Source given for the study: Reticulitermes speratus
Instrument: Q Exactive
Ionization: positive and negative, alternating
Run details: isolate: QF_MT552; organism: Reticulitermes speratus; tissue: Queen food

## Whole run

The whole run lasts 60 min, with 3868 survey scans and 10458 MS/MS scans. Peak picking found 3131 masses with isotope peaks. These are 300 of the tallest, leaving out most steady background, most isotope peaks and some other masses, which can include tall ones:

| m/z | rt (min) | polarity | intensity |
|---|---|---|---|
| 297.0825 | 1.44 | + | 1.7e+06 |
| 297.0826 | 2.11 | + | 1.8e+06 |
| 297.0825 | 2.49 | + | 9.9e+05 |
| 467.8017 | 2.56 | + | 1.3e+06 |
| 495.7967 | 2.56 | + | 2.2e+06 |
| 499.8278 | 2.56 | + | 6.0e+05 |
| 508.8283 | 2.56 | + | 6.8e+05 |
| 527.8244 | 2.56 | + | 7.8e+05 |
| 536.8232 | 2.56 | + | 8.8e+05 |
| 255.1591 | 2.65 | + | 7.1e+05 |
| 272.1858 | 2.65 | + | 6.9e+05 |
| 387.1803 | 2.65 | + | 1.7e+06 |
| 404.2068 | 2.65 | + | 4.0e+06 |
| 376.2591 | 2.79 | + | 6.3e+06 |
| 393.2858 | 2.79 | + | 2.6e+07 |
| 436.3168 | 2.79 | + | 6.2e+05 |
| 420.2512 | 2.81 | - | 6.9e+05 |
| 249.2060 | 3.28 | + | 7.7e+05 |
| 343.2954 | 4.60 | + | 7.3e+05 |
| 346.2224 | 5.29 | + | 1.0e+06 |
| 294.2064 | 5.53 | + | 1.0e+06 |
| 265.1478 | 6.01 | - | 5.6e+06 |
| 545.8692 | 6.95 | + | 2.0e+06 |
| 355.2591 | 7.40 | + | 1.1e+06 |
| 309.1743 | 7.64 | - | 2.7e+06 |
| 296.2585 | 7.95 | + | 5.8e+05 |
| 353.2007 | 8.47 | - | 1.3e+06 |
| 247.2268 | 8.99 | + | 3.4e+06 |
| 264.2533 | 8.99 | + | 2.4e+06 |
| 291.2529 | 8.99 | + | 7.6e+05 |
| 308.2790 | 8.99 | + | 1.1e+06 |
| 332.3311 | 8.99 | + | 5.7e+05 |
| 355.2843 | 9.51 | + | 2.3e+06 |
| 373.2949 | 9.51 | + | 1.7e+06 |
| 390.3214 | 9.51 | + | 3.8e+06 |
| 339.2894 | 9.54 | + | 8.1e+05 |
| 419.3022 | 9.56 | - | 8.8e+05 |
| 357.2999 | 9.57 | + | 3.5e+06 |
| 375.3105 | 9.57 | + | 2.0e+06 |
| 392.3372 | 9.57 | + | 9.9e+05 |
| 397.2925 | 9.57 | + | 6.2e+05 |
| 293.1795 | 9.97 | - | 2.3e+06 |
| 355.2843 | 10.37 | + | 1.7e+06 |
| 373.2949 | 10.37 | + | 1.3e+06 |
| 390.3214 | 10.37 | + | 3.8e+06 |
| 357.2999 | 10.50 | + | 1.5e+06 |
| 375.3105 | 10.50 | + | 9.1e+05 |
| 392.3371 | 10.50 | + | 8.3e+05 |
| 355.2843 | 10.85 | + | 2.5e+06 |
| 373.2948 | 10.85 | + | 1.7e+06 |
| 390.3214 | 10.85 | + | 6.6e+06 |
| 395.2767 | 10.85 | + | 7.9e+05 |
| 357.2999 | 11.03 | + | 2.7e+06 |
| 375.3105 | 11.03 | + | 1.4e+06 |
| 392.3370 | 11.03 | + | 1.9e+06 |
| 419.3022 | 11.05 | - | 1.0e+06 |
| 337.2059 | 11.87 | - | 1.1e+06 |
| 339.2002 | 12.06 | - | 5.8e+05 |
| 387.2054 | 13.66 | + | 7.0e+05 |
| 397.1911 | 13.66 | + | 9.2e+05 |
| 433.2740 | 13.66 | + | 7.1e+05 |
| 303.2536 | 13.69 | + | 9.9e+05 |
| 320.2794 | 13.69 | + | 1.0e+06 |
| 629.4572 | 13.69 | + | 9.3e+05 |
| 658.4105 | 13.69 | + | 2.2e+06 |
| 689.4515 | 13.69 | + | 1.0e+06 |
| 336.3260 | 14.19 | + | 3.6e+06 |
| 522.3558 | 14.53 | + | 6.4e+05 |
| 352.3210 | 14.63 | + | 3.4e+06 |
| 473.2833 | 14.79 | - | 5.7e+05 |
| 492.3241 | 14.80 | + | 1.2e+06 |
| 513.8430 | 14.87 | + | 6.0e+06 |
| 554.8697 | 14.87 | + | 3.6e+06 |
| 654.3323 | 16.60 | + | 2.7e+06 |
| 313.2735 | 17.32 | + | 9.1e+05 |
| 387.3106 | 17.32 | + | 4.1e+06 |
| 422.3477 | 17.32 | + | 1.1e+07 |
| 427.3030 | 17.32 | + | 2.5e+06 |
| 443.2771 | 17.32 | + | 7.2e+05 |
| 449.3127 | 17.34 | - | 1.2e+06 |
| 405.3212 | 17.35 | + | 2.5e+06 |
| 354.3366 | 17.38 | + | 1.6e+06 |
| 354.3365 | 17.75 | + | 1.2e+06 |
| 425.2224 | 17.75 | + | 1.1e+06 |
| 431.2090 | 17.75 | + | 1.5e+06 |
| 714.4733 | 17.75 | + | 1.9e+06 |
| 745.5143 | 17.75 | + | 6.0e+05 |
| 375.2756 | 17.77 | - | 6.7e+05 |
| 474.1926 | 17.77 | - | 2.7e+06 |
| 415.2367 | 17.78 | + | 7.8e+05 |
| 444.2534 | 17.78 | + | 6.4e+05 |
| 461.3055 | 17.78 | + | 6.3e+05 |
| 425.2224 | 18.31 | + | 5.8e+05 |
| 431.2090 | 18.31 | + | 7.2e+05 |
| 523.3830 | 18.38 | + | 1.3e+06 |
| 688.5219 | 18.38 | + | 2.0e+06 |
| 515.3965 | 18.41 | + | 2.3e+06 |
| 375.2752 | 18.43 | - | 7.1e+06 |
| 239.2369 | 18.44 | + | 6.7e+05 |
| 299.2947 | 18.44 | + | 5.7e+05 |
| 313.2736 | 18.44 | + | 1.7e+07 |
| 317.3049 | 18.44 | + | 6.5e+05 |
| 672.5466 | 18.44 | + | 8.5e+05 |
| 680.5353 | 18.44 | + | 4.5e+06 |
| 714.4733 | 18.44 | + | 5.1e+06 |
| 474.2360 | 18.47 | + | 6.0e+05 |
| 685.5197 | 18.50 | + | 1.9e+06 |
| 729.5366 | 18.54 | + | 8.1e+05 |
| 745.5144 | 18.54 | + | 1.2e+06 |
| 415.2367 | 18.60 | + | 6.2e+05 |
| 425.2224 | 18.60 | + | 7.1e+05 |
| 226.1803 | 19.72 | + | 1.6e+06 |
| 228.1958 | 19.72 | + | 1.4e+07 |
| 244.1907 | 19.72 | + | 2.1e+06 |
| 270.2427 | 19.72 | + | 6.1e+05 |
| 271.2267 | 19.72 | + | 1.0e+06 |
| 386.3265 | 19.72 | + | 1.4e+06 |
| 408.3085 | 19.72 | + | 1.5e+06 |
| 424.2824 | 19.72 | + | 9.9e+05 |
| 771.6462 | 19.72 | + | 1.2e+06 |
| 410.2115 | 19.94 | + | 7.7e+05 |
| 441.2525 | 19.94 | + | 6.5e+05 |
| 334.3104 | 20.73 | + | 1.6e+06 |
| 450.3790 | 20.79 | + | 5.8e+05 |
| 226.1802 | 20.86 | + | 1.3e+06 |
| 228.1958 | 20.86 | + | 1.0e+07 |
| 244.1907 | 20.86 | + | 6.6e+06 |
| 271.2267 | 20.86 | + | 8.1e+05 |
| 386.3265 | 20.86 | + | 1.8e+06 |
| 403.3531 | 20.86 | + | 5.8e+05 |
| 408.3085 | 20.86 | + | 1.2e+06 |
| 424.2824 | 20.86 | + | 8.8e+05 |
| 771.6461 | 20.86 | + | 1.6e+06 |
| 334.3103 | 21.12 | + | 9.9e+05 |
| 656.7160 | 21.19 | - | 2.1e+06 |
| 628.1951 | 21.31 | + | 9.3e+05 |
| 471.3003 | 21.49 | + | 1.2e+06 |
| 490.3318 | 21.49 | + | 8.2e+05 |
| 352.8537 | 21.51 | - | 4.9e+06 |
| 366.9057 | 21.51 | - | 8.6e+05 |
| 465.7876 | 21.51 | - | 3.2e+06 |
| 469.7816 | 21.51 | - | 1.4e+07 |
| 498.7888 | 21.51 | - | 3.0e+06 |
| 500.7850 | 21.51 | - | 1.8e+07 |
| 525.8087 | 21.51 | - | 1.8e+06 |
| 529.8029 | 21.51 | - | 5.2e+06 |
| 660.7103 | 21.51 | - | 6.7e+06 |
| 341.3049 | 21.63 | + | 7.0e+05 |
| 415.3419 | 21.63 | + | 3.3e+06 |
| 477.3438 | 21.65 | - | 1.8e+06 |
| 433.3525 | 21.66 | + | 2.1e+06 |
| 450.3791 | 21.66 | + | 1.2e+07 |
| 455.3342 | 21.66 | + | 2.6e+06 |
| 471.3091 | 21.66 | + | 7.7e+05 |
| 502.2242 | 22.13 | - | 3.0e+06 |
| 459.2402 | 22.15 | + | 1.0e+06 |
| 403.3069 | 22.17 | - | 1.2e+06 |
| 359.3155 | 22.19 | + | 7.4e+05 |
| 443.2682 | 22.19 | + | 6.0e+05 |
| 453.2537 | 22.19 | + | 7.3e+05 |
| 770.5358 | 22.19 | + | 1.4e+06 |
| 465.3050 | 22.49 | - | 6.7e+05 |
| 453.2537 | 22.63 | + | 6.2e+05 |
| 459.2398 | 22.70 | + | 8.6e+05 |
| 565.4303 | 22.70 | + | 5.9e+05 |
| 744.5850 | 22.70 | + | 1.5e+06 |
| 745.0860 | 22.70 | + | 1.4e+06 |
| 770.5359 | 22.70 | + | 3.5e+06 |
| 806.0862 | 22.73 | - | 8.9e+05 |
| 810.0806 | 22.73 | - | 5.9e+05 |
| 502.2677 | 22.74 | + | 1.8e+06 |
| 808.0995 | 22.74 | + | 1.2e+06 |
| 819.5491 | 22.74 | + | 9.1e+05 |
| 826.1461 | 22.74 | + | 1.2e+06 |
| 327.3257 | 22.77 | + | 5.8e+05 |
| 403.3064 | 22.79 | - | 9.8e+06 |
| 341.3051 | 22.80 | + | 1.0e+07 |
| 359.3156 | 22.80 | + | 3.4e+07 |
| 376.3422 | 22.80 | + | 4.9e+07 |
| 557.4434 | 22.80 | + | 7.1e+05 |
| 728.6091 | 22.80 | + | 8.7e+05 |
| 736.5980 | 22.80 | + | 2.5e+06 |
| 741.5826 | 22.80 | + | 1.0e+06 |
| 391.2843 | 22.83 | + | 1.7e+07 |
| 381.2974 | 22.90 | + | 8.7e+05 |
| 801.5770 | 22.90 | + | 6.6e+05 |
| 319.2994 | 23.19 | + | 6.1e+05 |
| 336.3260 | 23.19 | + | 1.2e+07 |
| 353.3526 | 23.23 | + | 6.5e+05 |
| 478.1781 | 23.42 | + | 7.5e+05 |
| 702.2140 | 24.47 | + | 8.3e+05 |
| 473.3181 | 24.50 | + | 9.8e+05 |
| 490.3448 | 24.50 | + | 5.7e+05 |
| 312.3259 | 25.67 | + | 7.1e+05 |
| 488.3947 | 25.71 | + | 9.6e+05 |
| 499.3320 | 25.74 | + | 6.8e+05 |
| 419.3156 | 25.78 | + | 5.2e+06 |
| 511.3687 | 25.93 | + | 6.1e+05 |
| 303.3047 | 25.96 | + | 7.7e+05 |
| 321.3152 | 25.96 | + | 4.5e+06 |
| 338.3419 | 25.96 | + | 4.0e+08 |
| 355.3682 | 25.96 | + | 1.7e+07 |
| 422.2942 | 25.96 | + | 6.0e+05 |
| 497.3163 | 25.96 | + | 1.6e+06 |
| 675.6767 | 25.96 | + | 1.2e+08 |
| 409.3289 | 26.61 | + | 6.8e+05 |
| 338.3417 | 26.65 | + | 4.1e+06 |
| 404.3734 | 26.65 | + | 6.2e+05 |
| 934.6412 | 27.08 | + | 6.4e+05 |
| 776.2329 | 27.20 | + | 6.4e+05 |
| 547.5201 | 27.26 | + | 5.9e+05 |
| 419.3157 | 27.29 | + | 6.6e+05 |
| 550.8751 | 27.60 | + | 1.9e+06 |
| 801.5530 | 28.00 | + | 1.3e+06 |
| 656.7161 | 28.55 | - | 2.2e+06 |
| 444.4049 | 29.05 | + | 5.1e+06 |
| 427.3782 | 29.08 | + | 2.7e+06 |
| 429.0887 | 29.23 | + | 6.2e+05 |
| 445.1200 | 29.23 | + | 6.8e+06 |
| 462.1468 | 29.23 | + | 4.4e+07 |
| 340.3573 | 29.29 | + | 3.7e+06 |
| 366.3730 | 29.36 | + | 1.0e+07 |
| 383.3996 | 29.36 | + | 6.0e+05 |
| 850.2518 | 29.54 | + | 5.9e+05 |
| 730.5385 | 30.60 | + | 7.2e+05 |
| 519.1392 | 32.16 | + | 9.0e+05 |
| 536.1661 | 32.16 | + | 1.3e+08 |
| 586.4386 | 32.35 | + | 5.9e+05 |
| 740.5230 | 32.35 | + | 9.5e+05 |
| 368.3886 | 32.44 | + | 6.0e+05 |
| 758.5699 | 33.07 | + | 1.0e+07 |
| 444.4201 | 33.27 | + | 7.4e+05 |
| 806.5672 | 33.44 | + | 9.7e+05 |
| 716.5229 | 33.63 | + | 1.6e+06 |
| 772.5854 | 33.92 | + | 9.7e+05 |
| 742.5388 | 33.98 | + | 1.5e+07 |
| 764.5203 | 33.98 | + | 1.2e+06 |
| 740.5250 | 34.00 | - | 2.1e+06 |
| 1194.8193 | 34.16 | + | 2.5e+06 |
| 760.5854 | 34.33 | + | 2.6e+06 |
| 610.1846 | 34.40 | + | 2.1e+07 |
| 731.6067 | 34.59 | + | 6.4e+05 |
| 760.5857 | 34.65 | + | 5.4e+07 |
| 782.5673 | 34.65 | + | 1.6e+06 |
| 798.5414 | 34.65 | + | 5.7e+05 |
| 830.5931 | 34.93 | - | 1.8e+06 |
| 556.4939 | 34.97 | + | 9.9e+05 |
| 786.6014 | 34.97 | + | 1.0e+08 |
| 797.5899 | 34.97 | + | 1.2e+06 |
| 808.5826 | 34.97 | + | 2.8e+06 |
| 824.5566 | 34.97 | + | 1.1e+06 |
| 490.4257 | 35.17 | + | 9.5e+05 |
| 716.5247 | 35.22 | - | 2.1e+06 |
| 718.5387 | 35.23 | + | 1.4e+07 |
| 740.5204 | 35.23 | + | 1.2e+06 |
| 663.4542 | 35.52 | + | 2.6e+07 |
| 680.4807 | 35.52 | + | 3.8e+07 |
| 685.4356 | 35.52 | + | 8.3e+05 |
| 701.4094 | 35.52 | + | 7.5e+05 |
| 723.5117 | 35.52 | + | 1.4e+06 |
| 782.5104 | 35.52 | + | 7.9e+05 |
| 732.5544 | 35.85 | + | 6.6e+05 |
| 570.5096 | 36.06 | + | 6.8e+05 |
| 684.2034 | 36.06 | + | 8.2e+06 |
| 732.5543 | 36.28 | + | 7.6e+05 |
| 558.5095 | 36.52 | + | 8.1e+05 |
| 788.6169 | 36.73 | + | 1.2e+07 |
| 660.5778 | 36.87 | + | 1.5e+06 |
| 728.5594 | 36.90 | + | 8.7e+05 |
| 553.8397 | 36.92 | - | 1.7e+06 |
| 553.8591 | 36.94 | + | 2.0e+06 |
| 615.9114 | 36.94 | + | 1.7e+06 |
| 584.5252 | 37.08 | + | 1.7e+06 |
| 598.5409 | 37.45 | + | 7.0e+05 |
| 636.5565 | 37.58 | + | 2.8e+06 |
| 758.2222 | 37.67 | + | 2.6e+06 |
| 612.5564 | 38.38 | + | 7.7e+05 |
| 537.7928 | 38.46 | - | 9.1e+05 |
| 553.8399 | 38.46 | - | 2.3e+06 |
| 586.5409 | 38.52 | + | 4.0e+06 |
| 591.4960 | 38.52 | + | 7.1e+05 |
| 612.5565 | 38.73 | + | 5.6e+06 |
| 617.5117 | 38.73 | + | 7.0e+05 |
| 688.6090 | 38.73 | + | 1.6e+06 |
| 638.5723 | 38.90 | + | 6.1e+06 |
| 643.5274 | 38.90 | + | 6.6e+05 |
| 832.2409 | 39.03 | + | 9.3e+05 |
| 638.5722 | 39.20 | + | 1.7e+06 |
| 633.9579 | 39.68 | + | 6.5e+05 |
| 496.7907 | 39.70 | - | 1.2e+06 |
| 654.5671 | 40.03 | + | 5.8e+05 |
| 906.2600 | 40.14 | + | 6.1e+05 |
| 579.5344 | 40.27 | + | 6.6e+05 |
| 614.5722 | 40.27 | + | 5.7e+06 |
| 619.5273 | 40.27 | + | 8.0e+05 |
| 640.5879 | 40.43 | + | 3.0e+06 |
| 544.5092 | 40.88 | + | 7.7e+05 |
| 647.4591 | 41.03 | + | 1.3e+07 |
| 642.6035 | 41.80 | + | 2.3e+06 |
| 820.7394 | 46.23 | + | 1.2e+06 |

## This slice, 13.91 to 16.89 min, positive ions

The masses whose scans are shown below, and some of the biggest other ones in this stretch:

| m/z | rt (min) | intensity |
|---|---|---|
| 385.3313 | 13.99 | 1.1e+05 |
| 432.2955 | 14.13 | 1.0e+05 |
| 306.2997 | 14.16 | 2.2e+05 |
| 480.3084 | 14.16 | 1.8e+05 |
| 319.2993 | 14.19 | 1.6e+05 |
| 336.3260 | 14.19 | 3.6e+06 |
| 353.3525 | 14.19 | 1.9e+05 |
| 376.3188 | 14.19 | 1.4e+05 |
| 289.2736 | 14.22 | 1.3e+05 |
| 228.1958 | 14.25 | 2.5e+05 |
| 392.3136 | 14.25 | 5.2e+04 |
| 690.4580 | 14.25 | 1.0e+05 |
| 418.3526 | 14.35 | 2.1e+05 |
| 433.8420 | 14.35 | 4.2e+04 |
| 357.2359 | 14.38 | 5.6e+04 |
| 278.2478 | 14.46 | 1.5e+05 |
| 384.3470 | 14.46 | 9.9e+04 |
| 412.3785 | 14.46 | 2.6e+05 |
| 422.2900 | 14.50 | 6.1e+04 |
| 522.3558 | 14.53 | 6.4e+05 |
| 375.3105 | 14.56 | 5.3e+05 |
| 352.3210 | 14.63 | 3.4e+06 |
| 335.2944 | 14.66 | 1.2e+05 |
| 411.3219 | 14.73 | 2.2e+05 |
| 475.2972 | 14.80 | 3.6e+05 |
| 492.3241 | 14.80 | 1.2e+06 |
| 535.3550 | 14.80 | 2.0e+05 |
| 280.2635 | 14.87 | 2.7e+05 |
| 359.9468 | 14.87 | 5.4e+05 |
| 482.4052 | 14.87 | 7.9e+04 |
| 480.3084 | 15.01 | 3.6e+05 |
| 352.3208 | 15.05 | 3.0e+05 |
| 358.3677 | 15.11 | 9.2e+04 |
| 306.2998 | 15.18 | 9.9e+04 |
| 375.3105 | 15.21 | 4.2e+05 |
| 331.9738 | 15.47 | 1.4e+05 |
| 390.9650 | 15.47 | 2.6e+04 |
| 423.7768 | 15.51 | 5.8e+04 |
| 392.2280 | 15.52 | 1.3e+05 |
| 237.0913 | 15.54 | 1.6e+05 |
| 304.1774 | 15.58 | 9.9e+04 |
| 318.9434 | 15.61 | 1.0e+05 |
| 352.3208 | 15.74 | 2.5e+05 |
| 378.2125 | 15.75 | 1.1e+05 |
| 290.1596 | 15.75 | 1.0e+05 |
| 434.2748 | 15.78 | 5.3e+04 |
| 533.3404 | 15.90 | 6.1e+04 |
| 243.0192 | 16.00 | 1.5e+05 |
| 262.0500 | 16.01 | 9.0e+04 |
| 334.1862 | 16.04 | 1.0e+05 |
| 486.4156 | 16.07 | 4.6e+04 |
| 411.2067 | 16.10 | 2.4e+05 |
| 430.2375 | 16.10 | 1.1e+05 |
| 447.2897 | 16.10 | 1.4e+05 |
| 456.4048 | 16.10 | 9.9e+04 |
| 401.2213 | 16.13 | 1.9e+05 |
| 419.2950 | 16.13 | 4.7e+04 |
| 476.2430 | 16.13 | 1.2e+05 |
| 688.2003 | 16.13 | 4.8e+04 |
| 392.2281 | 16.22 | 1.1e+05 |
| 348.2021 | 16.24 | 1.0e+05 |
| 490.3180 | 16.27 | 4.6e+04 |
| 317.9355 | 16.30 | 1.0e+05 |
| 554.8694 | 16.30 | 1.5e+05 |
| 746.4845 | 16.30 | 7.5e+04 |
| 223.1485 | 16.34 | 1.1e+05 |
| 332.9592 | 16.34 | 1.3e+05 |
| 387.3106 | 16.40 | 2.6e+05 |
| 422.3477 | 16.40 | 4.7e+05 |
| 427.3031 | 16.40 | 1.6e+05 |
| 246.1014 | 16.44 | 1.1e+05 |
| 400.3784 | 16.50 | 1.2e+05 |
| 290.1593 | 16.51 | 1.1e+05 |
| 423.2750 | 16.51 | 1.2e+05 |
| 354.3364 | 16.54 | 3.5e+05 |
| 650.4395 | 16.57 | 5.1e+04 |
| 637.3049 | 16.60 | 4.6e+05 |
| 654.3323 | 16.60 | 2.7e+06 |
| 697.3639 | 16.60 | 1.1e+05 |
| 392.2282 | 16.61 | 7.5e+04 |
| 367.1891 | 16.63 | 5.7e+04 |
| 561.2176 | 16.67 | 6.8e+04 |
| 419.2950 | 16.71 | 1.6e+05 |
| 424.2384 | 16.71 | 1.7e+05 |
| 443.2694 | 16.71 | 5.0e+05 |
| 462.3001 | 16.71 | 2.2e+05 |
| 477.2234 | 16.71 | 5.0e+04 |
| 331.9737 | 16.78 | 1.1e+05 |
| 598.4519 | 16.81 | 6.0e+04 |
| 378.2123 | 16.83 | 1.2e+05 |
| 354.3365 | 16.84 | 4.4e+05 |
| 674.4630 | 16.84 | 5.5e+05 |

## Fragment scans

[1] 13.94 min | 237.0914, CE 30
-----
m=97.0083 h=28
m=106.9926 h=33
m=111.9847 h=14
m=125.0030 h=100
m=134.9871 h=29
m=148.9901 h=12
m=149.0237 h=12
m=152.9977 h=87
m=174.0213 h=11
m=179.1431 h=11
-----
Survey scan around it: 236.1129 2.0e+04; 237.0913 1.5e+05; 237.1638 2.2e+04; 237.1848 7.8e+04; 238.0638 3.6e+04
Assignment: Unassigned.

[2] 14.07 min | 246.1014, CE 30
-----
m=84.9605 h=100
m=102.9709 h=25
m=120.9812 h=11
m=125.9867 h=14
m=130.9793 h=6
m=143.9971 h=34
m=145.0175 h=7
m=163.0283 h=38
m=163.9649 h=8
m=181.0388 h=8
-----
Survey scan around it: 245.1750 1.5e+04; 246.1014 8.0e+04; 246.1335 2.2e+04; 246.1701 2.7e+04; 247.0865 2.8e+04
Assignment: Likely calcium adduct ion: CaC9H20NO4+. Confidence 0.85.

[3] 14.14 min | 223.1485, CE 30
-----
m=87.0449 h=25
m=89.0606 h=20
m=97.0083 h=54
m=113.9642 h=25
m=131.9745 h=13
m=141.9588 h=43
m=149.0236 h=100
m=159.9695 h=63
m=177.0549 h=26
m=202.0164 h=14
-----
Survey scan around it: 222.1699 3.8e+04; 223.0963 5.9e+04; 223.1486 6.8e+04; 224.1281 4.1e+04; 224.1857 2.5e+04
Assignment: Not annotated. The spectrum may be mixed.

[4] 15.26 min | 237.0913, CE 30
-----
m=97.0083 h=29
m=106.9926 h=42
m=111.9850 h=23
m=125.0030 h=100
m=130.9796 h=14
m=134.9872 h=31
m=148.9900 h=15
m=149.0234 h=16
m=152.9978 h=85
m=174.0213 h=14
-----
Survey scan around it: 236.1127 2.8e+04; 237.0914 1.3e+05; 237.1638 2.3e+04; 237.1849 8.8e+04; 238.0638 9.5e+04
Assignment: No confident match or formula. The spectrum may be mixed.

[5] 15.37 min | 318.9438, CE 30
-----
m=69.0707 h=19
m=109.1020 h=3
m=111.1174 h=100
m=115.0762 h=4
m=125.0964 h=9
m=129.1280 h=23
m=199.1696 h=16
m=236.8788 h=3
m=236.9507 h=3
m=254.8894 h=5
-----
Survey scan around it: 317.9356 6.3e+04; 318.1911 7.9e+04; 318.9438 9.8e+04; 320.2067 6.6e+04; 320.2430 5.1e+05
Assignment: Unknown. The spectrum may be mixed.

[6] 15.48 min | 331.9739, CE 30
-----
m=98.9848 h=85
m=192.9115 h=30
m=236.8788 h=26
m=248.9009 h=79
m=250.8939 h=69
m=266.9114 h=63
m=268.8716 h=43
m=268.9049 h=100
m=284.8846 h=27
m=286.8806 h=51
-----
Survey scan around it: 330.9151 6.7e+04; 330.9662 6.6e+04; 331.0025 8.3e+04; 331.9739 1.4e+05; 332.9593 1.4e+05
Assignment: Likely inorganic or metal-containing ion. Confidence 0.80. The spectrum may be mixed.

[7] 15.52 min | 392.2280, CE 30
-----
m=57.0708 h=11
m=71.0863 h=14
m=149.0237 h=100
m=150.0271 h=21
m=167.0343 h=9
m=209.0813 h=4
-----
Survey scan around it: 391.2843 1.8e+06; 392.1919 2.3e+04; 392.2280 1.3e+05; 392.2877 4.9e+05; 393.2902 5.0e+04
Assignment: Best ion formula, uncertain: C18H34NO8+. The call may need more than this one scan. Confidence 0.73. The spectrum may be mixed.
Annotated peaks:
57.0708 C4H9+
71.0863 C5H11+
149.0237 C8H5O3+
167.0343 C8H7O4+

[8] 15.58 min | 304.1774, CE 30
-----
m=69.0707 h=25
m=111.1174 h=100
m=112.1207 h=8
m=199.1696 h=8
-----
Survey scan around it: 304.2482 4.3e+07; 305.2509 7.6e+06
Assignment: Not annotated. The spectrum may be mixed.

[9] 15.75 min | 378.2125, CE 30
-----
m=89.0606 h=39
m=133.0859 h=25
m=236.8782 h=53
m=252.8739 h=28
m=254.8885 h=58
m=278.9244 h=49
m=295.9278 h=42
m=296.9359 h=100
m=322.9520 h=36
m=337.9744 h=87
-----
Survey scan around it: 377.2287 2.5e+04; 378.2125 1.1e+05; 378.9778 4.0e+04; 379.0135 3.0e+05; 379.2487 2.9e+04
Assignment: No confident match or formula.

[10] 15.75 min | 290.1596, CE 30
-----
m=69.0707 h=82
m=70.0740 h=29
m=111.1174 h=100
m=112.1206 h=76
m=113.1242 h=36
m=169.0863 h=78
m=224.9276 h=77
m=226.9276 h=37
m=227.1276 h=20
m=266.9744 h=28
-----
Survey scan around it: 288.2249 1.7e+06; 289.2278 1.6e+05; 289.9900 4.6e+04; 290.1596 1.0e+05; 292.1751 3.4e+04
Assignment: Best ion formula, uncertain: C13H24NO6+. Confidence 0.64.
Annotated peaks:
69.0707 C5H9+
111.1174 C8H15+
169.0863 C9H13O3+
227.1276 C12H19O4+ loss of CH5NO2

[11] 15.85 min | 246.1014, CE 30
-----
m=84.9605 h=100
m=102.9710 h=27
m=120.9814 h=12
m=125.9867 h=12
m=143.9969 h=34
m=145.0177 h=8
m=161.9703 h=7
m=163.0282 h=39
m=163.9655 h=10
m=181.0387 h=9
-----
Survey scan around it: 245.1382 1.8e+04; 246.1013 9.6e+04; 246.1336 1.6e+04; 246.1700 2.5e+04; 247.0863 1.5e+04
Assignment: Likely calcium adduct ion: CaC9H20NO4+. Confidence 0.85.

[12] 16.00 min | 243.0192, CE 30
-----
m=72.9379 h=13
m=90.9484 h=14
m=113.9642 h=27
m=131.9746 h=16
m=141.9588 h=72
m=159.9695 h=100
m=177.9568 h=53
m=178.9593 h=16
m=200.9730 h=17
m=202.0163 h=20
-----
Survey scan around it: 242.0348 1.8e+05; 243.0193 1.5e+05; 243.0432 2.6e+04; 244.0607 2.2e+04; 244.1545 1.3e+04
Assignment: Likely inorganic or metal-containing ion. Confidence 0.80.

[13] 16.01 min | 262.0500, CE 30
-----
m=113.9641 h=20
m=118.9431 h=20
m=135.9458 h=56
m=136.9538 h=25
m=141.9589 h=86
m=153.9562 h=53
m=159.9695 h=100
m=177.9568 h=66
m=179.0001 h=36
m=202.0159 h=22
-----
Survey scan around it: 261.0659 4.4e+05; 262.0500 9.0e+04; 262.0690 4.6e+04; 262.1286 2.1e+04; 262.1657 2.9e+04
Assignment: Likely inorganic or metal-containing ion. Confidence 0.80. The spectrum may be mixed.

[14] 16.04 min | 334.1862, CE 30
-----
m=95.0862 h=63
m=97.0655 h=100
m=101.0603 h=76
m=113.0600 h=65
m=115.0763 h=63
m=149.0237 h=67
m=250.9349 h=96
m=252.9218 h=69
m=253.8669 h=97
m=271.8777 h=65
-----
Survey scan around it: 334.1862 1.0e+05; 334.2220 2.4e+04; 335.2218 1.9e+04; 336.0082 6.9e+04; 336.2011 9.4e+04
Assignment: Best ion formula, uncertain: C15H28NO7+. The call may need more than this one scan. Confidence 0.82.
Annotated peaks:
95.0862 C7H11+
97.0655 C6H9O+
101.0603 C5H9O2+
113.0600 C6H9O2+
115.0763 C6H11O2+
149.0237 C8H5O3+

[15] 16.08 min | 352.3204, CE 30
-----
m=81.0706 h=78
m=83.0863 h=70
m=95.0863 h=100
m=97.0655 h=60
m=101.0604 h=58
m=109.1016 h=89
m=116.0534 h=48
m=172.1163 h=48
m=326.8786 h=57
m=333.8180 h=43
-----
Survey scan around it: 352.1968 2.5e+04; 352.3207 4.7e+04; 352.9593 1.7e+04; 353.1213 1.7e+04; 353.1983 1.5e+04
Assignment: C22H42NO2+; most likely C22H38O2 as [M+NH4]+. No structure assigned. A better scan would help confirm this. Confidence 0.72.
Annotated peaks:
81.0706 C6H9+
83.0863 C6H11+
95.0863 C7H11+
97.0655 C6H9O+
101.0604 C5H9O2+
109.1016 C8H13+

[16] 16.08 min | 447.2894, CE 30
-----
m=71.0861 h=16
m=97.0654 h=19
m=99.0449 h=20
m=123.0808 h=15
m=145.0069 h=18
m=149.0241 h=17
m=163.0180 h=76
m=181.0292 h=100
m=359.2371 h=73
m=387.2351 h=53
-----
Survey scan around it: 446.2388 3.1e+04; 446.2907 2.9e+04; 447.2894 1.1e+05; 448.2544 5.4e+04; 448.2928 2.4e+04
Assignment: Unknown.

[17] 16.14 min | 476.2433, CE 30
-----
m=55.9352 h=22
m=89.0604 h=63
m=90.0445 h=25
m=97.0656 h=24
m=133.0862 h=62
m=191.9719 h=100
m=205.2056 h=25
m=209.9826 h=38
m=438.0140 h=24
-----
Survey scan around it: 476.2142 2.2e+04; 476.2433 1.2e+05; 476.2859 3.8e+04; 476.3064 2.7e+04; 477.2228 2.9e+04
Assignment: Unknown.

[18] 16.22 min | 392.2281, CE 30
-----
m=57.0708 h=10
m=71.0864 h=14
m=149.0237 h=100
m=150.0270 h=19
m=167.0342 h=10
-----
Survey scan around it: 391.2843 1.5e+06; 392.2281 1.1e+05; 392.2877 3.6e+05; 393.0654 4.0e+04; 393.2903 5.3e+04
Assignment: Best ion formula, uncertain: C18H34NO8+. The call may need more than this one scan. Confidence 0.73. The spectrum may be mixed.
Annotated peaks:
57.0708 C4H9+
71.0864 C5H11+
149.0237 C8H5O3+
167.0342 C8H7O4+

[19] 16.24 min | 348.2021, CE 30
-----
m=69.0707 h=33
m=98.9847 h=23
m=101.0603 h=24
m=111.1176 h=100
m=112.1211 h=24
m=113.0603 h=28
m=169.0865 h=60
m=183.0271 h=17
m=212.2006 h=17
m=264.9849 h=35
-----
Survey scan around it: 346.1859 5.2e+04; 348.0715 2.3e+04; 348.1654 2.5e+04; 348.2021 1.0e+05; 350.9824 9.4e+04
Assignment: Not annotated.

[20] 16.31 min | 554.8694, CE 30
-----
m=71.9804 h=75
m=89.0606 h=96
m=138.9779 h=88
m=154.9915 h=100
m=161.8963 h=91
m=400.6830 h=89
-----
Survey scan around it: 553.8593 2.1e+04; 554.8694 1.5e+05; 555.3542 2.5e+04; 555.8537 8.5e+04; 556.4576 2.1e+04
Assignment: Likely inorganic or metal-containing ion. Confidence 0.65.

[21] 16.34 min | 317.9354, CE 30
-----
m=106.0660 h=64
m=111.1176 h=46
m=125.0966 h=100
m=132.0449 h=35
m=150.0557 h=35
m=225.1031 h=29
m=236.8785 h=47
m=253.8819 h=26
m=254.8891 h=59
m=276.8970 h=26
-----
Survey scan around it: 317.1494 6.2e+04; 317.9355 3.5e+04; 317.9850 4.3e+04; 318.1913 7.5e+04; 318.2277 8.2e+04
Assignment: No annotation. The spectrum may be mixed.

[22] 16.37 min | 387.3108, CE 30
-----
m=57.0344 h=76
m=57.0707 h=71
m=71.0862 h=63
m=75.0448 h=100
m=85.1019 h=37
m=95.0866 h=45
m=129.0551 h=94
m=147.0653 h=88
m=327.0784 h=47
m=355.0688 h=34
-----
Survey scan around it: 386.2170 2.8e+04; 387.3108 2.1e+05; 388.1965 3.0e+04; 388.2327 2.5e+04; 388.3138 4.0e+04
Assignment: C22H43O5+; most likely C22H42O5 as [M+H]+. No structure assigned. Confidence 0.82.
Annotated peaks:
57.0344 C3H5O+
57.0707 C4H9+
71.0862 C5H11+
75.0448 C3H7O2+
85.1019 C6H13+
95.0866 C7H11+
129.0551 C6H9O3+
147.0653 C6H11O4+

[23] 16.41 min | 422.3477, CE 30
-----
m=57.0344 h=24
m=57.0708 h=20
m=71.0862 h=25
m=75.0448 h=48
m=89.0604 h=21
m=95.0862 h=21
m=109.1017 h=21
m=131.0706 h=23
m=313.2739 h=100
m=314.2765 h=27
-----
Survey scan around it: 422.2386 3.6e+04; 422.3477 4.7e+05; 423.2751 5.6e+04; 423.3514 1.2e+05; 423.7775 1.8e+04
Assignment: [M+NH4]+ of C22H44O6; a weak lead is [3-(2,3-dihydroxypropoxy)-2-hydroxypropyl] hexadecanoate, CCCCCCCCCCCCCCCC(=O)OCC(O)COCC(O)CO or something close to it. Confidence 0.52.
Ranked candidates for C22H44O6 [M+NH4]+:
0.24 [3-(2,3-dihydroxypropoxy)-2-hydroxypropyl] hexadecanoate, CCCCCCCCCCCCCCCC(=O)OCC(O)COCC(O)CO
0.05 CC(C)CCCCCCCCCCCCC(=O)OCC(O)COCC(O)CO
0.05 CCCCCCCCCCCCCCCC(=O)OC(CO)COCC(O)CO (in silico)
0.04 [2-(2,3-dihydroxypropoxy)-3-hydroxypropyl] hexadecanoate, CCCCCCCCCCCCCCCC(=O)OCC(CO)OCC(O)CO
0.62 other
Annotated peaks:
57.0344 C3H5O+
57.0708 C4H9+
71.0862 C5H11+
75.0448 C3H7O2+
95.0862 C7H11+
109.1017 C8H13+
131.0706 C6H11O3+
313.2739 C19H37O3+

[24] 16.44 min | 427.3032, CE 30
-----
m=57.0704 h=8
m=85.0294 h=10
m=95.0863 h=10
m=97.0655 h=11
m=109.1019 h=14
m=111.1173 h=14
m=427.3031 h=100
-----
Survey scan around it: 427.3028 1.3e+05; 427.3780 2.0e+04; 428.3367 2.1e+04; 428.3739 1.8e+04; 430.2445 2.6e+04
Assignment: Elutes with scan 23, and together they fit one molecule, C22H44O6, as [M+NH4]+ there and [M+Na]+ here. [M+Na]+ of C22H44O6; a weak lead is [3-(2,3-dihydroxypropoxy)-2-hydroxypropyl] hexadecanoate, CCCCCCCCCCCCCCCC(=O)OCC(O)COCC(O)CO or something close to it. Confidence 0.51. Class: Glycerolipids. This ion alone may not settle the call.
Annotated peaks:
57.0704 C4H9+
85.0294 C4H5O2+
95.0863 C7H11+
97.0655 C6H9O+
109.1019 C8H13+
111.1173 C8H15+
427.3031 precursor

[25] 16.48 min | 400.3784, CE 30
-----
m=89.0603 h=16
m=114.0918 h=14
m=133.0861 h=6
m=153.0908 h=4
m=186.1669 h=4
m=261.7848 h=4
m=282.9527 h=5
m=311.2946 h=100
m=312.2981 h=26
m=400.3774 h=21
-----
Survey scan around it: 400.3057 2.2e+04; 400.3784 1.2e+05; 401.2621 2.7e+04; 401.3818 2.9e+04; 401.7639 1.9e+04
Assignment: [M]+ of C24H50NO3; a weak lead is 2-hydroxyethyl-dimethyl-(2-octadecanoyloxyethyl)azanium, CCCCCCCCCCCCCCCCCC(=O)OCC[N+](C)(C)CCO or something close to it. Confidence 0.50.
Ranked candidates for C24H50NO3 [M]+:
0.42 2-hydroxyethyl-dimethyl-(2-octadecanoyloxyethyl)azanium, CCCCCCCCCCCCCCCCCC(=O)OCC[N+](C)(C)CCO
0.58 other
Annotated peaks:
114.0918 C6H12NO+
153.0908 C9H13O2+
311.2946 C20H39O2+ loss of C4H11NO
400.3774 precursor

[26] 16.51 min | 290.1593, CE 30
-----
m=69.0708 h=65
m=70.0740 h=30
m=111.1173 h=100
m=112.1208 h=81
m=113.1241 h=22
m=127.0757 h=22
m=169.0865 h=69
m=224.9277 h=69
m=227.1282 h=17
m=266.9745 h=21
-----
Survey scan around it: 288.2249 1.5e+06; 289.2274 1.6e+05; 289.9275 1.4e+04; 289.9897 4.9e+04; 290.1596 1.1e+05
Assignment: Best ion formula, uncertain: C13H24NO6+. Confidence 0.64.
Annotated peaks:
69.0708 C5H9+
111.1173 C8H15+
127.0757 C7H11O2+
169.0865 C9H13O3+
227.1282 C12H19O4+ loss of CH5NO2

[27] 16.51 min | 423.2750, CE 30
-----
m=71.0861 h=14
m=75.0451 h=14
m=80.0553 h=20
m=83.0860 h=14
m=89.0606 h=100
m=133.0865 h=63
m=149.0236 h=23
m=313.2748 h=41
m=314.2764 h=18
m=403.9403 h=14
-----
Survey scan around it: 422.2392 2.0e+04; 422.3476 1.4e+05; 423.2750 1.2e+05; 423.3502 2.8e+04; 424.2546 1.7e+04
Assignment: Unassigned.

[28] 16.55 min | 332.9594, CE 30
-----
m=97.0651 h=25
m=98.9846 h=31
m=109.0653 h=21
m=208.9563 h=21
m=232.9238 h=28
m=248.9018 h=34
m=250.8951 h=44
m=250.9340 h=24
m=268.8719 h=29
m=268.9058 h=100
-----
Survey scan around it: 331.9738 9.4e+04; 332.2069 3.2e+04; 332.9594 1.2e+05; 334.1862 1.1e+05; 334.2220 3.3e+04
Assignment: Likely inorganic or metal-containing ion. Confidence 0.65.

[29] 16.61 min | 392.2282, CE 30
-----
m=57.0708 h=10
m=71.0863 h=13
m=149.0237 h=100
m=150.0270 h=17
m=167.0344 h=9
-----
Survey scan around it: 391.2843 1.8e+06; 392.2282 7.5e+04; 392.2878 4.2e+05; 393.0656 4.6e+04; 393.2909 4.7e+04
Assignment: Best ion formula, uncertain: C18H34NO8+. The call may need more than this one scan. Confidence 0.66. The spectrum may be mixed.
Annotated peaks:
57.0708 C4H9+
71.0863 C5H11+
149.0237 C8H5O3+
167.0344 C8H7O4+

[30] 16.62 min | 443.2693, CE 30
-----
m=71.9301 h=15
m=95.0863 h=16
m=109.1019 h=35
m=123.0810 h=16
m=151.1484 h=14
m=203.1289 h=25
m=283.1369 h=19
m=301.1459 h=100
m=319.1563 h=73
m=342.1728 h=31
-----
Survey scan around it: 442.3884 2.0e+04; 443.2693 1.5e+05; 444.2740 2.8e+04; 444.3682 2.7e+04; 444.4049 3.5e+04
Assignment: Unknown.

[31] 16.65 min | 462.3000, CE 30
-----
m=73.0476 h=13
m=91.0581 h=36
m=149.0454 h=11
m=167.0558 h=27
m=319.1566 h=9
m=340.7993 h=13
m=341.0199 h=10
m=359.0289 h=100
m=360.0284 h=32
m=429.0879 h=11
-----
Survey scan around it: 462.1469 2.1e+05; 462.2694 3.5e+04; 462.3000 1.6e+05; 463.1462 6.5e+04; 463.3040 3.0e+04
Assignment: Likely siloxane background ion. Confidence 0.95. The spectrum may be mixed.

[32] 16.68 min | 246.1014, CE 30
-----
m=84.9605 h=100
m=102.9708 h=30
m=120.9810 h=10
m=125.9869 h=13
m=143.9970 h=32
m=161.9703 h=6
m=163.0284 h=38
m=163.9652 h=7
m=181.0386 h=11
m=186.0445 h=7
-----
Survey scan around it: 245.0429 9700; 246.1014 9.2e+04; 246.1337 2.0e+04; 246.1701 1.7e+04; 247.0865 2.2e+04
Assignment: Likely calcium adduct ion: CaC9H20NO4+. Confidence 0.85.

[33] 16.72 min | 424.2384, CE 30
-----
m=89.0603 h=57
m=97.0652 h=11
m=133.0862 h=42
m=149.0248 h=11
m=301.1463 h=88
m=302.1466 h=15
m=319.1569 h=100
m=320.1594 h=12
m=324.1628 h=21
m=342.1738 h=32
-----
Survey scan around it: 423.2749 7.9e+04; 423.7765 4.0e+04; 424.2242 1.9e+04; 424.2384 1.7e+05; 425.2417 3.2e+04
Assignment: No confident match or formula.

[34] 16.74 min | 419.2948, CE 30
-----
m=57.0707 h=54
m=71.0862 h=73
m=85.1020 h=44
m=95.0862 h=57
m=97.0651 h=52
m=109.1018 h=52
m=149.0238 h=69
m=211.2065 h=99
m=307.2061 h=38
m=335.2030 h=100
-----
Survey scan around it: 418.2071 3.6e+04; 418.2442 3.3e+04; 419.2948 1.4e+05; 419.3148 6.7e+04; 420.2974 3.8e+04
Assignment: Not annotated.

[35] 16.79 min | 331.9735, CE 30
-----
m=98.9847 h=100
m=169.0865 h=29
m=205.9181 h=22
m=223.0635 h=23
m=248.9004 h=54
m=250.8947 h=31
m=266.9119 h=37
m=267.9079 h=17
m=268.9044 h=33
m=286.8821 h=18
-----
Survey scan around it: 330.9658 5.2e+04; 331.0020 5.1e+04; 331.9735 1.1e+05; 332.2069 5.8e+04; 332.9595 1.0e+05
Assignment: Likely inorganic or metal-containing ion. Confidence 0.80. The spectrum may be mixed.

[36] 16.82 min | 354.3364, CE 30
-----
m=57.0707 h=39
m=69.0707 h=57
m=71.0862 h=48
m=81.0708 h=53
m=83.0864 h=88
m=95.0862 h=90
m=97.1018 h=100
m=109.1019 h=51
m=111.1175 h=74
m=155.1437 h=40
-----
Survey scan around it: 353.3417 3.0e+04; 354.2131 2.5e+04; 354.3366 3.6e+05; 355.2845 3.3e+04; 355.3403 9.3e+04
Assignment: Composition C22H44NO2+; not identified further. Confidence 1.00.
Annotated peaks:
57.0707 C4H9+
69.0707 C5H9+
71.0862 C5H11+
81.0708 C6H9+
83.0864 C6H11+
95.0862 C7H11+
97.1018 C7H13+
109.1019 C8H13+
111.1175 C8H15+
155.1437 C10H19O+

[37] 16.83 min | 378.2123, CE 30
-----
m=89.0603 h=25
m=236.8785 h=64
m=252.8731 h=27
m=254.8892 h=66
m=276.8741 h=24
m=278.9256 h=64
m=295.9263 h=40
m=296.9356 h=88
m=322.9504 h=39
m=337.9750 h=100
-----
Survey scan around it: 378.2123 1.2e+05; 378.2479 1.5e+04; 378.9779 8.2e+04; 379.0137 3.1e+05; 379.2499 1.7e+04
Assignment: Best ion formula, uncertain: C17H32NO8+. The call may need more than this one scan. Much of the strong signal is not assigned to this ion.

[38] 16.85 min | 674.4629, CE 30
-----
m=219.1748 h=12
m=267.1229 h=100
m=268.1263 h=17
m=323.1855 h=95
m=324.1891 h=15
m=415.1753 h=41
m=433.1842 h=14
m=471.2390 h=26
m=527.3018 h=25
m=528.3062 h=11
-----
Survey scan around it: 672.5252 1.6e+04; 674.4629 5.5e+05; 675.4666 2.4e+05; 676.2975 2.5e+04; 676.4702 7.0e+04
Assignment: [M+NH4]+ of C39H60O8, probably CC(C)(C)c1cc(CCC(=O)OCC(CO)(CO)COC(=O)CCc2cc(C(C)(C)C)c(O)c(C(C)(C)C)c2)cc(C(C)(C)C)c1O. Confidence 0.75. Class: Benzene and substituted derivatives.
Ranked candidates for C39H60O8 [M+NH4]+:
0.75 CC(C)(C)c1cc(CCC(=O)OCC(CO)(CO)COC(=O)CCc2cc(C(C)(C)C)c(O)c(C(C)(C)C)c2)cc(C(C)(C)C)c1O
0.25 other
Annotated peaks:
219.1748 C15H23O+ from *Cc1cc(C(C)(C)C)c(O)c(C(C)(C)C)c1
267.1229 C14H19O5+
323.1855 C18H27O5+

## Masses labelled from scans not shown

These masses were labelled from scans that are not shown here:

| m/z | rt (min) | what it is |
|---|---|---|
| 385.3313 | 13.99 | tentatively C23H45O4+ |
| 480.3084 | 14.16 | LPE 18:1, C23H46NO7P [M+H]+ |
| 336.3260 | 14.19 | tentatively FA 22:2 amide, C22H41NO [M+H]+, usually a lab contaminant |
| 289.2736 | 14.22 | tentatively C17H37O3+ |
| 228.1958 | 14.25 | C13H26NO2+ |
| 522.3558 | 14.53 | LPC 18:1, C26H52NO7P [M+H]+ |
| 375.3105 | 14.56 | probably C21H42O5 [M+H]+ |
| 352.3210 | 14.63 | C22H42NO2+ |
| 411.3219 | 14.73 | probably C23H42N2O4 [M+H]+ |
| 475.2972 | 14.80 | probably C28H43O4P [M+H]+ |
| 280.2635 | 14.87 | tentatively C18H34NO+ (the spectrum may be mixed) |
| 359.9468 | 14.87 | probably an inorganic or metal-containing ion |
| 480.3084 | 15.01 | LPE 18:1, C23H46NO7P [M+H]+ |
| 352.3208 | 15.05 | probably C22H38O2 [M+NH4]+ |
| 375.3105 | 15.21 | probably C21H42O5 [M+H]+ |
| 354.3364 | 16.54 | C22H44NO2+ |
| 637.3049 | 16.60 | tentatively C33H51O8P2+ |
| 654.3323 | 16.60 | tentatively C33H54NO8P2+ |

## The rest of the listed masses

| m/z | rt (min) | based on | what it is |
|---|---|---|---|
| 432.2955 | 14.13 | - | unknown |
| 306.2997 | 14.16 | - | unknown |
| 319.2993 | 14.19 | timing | probably [M+H-NH3]+ of the molecule that gives 336.3260 (tentatively FA 22:2 amide), usually a lab contaminant |
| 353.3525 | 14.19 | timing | probably [M+NH4]+ of the molecule that gives 336.3260 (tentatively FA 22:2 amide), usually a lab contaminant |
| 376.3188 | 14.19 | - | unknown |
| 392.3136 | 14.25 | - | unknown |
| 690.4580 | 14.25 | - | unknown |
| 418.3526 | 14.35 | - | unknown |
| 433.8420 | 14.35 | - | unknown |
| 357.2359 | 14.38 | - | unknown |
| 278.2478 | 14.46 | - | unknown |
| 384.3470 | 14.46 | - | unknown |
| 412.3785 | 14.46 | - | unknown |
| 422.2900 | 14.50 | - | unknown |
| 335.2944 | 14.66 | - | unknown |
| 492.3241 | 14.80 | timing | probably [M+NH4]+ of the molecule that gives 475.2972 (C28H43O4P) |
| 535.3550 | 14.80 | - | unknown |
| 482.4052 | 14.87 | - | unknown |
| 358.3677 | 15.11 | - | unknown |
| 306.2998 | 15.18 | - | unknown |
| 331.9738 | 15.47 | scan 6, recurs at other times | probably an inorganic or metal-containing ion (perhaps background, or a peak's tail) |
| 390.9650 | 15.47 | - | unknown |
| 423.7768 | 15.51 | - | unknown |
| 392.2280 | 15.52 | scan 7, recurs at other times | tentatively C18H34NO8+ (the spectrum may be mixed) (perhaps background, or a peak's tail) |
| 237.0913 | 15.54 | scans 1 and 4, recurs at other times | unknown (perhaps background, or a peak's tail) |
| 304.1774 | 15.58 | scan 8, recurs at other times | unknown (perhaps background, or a peak's tail) |
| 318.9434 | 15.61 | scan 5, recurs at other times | unknown (perhaps background, or a peak's tail) |
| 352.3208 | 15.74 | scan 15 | probably C22H38O2 [M+NH4]+ |
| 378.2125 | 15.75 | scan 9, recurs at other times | unknown (perhaps background, or a peak's tail) |
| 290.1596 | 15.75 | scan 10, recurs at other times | tentatively C13H24NO6+ (perhaps background, or a peak's tail) |
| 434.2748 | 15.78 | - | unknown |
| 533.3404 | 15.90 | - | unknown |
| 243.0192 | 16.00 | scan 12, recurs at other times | probably an inorganic or metal-containing ion (perhaps background, or a peak's tail) |
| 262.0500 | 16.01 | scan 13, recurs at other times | probably an inorganic or metal-containing ion (perhaps background, or a peak's tail) |
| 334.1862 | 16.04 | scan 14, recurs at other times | tentatively C15H28NO7+ (perhaps background, or a peak's tail) |
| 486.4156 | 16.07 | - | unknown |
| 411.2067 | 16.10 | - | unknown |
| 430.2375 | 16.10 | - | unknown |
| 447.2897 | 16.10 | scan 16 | unknown |
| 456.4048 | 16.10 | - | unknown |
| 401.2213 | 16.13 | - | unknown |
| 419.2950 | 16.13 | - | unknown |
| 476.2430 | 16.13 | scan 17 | unknown |
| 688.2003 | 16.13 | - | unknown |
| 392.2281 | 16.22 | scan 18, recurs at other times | tentatively C18H34NO8+ (the spectrum may be mixed) (perhaps background, or a peak's tail) |
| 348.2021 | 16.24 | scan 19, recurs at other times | unknown (perhaps background, or a peak's tail) |
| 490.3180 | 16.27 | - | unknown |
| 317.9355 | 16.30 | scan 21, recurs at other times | unknown (perhaps background, or a peak's tail) |
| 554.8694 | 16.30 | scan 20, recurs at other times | probably an inorganic or metal-containing ion (perhaps background, or a peak's tail) |
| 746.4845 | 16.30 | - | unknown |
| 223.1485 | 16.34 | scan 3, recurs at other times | unknown (perhaps background, or a peak's tail) |
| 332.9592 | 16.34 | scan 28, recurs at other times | probably an inorganic or metal-containing ion (perhaps background, or a peak's tail) |
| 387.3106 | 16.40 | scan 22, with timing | probably [M+H-H2O]+ of the molecule that gives 422.3477 (C22H44O6), usually a lab contaminant |
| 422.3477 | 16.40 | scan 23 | tentatively [3-(2,3-dihydroxypropoxy)-2-hydroxypropyl] hexadecanoate or an isomer, C22H44O6 [M+NH4]+, usually a lab contaminant |
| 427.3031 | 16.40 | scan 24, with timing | probably [M+Na]+ of the molecule that gives 422.3477 (C22H44O6), usually a lab contaminant |
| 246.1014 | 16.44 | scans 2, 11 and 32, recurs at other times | probably a calcium adduct ion (perhaps background, or a peak's tail) |
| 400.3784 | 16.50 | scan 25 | tentatively 2-hydroxyethyl-dimethyl-(2-octadecanoyloxyethyl)azanium or an isomer, C24H50NO3 [M]+, usually a lab contaminant |
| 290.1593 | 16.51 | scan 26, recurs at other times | tentatively C13H24NO6+ (perhaps background, or a peak's tail) |
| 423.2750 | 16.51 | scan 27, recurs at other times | unknown (perhaps background, or a peak's tail) |
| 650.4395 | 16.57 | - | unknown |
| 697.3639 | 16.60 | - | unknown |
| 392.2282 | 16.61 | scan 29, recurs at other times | tentatively C18H34NO8+ (the spectrum may be mixed) (perhaps background, or a peak's tail) |
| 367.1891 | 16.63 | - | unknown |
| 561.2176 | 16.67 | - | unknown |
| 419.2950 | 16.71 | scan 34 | unknown |
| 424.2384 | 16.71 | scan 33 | unknown |
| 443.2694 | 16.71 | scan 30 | unknown |
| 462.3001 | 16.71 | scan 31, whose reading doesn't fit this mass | unknown |
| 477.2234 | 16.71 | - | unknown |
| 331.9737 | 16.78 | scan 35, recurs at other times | probably an inorganic or metal-containing ion (perhaps background, or a peak's tail) |
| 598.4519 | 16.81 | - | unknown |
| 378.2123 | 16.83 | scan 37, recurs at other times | tentatively C17H32NO8+ (the spectrum may be mixed) (perhaps background, or a peak's tail) |
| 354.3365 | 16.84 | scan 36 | C22H44NO2+ |
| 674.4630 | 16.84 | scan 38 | likely CC(C)(C)c1cc(CCC(=O)OCC(CO)(CO)COC(=O)CCc2cc(C(C)(C)C)c(O)c(C(C)(C)C)c2)cc(C(C)(C)C)c1O, C39H60O8 [M+NH4]+, usually a lab contaminant |

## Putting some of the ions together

- At 14.19 min, 3 masses probably come from one molecule, tentatively FA 22:2 amide (C22H41NO), usually a lab contaminant: 336.3260 [M+H]+, 353.3525 [M+NH4]+ and 319.2993 [M+H-NH3]+.
- At 14.80 min, 2 masses probably come from one molecule, C28H43O4P: 475.2972 [M+H]+ and 492.3241 [M+NH4]+.
- At 16.40 min, 3 masses probably come from one molecule, tentatively [3-(2,3-dihydroxypropoxy)-2-hydroxypropyl] hexadecanoate or an isomer (C22H44O6), usually a lab contaminant: 422.3477 [M+NH4]+, 427.3031 [M+Na]+ and 387.3106 [M+H-H2O]+.